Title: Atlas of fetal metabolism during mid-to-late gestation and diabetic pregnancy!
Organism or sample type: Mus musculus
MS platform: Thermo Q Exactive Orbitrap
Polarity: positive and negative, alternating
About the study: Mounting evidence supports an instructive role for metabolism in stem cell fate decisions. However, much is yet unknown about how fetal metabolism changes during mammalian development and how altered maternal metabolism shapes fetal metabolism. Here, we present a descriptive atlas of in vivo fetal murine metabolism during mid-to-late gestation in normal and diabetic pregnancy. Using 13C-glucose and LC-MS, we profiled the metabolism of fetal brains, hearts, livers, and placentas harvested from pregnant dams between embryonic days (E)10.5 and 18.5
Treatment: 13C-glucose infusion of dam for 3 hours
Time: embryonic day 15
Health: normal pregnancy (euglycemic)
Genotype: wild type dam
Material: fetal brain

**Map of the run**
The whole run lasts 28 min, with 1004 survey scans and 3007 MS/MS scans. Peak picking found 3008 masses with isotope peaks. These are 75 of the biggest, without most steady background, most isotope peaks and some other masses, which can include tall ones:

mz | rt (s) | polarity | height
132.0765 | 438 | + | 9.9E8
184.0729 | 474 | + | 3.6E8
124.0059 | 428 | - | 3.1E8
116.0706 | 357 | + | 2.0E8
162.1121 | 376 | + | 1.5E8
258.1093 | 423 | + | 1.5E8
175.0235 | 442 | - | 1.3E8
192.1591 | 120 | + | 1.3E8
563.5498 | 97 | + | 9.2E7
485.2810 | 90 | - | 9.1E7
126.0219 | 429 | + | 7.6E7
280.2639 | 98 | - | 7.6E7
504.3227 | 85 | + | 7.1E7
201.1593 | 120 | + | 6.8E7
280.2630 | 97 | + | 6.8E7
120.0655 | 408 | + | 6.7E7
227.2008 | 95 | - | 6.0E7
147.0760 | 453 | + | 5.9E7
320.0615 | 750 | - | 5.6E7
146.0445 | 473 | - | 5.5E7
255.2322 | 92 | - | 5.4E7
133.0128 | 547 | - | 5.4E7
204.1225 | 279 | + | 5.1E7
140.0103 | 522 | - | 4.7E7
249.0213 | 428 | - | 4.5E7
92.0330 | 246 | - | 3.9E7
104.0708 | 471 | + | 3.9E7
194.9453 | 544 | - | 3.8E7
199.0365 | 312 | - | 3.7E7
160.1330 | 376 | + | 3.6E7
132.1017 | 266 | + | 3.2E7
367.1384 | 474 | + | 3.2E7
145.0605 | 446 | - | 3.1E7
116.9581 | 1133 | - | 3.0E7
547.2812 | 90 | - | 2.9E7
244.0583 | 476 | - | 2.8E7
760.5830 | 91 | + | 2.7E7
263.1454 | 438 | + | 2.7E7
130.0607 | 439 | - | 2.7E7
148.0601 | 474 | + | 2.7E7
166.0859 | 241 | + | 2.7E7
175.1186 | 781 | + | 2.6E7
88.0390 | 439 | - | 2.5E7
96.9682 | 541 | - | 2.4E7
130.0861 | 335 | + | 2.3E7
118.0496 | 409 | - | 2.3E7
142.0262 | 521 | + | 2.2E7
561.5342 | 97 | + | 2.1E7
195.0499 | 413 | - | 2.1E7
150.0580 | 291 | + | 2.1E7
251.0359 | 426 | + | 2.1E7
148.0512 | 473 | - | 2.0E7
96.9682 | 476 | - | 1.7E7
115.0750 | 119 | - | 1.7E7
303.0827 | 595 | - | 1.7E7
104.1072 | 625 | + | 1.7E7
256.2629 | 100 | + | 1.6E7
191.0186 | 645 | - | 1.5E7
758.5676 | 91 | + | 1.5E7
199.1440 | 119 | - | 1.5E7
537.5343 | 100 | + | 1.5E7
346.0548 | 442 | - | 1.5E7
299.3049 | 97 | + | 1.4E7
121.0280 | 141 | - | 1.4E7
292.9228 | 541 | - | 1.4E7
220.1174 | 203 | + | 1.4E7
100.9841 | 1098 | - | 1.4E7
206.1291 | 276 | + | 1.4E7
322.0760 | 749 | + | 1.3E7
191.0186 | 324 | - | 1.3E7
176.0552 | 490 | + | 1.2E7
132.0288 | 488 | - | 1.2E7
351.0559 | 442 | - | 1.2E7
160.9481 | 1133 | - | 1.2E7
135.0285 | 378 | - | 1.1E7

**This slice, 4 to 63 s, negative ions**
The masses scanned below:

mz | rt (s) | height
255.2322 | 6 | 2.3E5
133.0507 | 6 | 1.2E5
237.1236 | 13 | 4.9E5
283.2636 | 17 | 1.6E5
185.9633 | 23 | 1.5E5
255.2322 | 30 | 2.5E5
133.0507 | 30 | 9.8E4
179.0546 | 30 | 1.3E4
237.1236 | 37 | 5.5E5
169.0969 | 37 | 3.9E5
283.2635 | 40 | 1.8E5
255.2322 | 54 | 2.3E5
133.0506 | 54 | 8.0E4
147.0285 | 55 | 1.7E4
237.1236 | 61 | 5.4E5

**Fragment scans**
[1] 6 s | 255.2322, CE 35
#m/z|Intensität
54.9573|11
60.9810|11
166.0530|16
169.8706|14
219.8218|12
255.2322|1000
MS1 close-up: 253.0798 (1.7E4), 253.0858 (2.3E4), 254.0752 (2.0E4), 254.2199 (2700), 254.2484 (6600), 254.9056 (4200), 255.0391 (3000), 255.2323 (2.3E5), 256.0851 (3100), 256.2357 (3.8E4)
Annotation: Ion formula C16H31O2-; adduct and structure open.

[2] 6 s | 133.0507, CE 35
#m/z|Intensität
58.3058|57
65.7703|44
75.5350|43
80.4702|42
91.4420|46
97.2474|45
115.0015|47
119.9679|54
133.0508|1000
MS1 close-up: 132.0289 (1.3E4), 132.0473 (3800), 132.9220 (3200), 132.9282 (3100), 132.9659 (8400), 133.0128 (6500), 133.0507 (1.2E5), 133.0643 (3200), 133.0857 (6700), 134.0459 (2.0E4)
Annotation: Tentative composition C5H9O4-. A better scan would help confirm this.

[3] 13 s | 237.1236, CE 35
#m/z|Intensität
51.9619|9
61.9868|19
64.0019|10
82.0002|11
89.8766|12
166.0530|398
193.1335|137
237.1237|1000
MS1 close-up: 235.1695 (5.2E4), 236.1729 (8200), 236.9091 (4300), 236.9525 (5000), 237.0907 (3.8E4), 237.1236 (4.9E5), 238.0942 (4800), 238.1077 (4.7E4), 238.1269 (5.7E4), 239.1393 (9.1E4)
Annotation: Tentative composition C12H17N2O3-. A better scan would help confirm this.

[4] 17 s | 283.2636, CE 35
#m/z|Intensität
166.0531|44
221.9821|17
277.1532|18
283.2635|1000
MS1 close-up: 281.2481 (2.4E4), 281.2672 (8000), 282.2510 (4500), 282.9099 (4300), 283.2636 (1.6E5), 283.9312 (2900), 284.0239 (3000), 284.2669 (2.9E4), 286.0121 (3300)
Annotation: Ion formula C18H35O2-; adduct and structure open.

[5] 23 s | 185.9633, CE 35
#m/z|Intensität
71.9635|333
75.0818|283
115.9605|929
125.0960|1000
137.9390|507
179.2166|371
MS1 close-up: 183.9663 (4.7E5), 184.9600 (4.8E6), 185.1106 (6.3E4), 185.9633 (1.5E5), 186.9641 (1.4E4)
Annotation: Likely inorganic or metal-containing ion. A better scan would help confirm this. Estimated probability 0.78.

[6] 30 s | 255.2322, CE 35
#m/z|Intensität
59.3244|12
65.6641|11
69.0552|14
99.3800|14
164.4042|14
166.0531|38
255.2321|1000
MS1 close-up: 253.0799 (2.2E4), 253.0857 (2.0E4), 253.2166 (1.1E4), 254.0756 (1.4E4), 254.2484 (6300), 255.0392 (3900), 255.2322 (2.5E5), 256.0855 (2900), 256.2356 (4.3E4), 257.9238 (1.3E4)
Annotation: Ion formula C16H31O2-; adduct and structure open. A better scan would help confirm this.

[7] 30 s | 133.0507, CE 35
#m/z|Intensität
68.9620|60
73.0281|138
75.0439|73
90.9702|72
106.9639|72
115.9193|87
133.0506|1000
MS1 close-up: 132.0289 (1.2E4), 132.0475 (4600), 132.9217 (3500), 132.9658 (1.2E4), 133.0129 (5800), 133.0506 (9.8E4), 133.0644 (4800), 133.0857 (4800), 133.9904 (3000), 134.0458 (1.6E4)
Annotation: Ion formula C5H9O4-; adduct and structure open. A better scan would help confirm this.

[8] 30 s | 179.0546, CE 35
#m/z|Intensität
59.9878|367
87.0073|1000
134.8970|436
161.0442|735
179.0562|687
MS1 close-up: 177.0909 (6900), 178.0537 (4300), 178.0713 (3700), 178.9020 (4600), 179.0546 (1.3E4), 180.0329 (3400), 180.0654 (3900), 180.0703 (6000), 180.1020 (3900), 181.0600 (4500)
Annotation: Tentative composition C6H11O6-. Another ion of the same compound would help confirm this.

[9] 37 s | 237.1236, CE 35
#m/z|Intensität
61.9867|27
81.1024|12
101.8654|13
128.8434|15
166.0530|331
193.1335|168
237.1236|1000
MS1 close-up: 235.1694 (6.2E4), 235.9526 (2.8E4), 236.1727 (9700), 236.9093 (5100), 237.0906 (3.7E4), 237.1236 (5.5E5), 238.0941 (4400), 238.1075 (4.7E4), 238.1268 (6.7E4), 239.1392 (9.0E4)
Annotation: Tentative composition C12H17N2O3-. A better scan would help confirm this.

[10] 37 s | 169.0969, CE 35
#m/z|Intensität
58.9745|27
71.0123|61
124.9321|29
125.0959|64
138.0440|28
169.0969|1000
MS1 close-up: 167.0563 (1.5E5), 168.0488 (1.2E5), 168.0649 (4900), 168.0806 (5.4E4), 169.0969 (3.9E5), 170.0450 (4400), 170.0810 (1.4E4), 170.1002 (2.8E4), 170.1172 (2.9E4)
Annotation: Ion formula C8H13N2O2-; adduct and structure open. A better scan would help confirm this.

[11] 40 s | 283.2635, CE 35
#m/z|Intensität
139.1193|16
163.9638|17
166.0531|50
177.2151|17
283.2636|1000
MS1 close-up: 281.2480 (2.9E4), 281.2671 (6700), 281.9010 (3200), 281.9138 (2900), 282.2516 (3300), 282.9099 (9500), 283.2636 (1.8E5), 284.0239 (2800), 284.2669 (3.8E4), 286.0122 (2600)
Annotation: Tentative composition C18H35O2-.

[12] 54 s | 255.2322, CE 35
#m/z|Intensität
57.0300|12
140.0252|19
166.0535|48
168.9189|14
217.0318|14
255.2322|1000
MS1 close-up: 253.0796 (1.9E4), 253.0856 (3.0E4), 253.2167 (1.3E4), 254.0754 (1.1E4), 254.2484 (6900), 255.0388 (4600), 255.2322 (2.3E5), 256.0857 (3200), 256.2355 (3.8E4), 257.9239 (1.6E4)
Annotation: Tentative composition C16H31O2-.

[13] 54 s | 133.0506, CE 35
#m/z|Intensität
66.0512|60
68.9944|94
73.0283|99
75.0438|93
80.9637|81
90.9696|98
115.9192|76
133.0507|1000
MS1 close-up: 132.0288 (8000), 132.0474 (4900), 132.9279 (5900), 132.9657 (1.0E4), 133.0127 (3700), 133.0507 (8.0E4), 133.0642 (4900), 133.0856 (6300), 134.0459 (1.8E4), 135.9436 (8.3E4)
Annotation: Tentative composition C5H9O4-. A better scan would help confirm this.

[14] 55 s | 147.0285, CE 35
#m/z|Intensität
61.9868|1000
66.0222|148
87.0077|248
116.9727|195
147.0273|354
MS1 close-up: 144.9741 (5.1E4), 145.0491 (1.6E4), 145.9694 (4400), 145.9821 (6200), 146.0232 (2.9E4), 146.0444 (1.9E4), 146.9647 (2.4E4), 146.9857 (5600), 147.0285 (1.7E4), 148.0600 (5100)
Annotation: Likely inorganic or metal-containing ion. Estimated probability 0.65. The spectrum may be mixed.

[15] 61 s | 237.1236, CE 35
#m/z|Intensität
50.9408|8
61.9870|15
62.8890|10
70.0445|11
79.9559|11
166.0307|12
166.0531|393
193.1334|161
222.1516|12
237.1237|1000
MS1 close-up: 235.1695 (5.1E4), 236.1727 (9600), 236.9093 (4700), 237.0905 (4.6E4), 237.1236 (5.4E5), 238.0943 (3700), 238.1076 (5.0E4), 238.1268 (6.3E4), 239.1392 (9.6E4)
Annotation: Tentative composition C12H17N2O3-. A better scan would help confirm this.

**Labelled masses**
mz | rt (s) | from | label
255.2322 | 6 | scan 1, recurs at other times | probably C16H31O2- (perhaps background, or a peak's tail)
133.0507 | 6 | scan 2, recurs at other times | tentatively C5H9O4- (perhaps background, or a peak's tail)
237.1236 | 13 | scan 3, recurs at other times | tentatively C12H17N2O3- (perhaps background, or a peak's tail)
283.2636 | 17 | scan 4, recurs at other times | probably C18H35O2- (perhaps background, or a peak's tail)
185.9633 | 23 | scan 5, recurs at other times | probably an inorganic or metal-containing ion (perhaps background, or a peak's tail)
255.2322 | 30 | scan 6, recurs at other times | probably C16H31O2- (perhaps background, or a peak's tail)
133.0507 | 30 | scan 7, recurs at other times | probably C5H9O4- (perhaps background, or a peak's tail)
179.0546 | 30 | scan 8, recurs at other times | tentatively C6H11O6- (perhaps background, or a peak's tail)
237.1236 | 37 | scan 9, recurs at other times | tentatively C12H17N2O3- (perhaps background, or a peak's tail)
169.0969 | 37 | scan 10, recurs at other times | probably C8H13N2O2- (perhaps background, or a peak's tail)
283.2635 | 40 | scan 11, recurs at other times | tentatively C18H35O2- (perhaps background, or a peak's tail)
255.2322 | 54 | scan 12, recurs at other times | tentatively C16H31O2- (perhaps background, or a peak's tail)
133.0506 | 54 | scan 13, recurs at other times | tentatively C5H9O4- (perhaps background, or a peak's tail)
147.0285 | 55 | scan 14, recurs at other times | probably an inorganic or metal-containing ion (perhaps background, or a peak's tail)
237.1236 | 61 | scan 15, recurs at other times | tentatively C12H17N2O3- (perhaps background, or a peak's tail)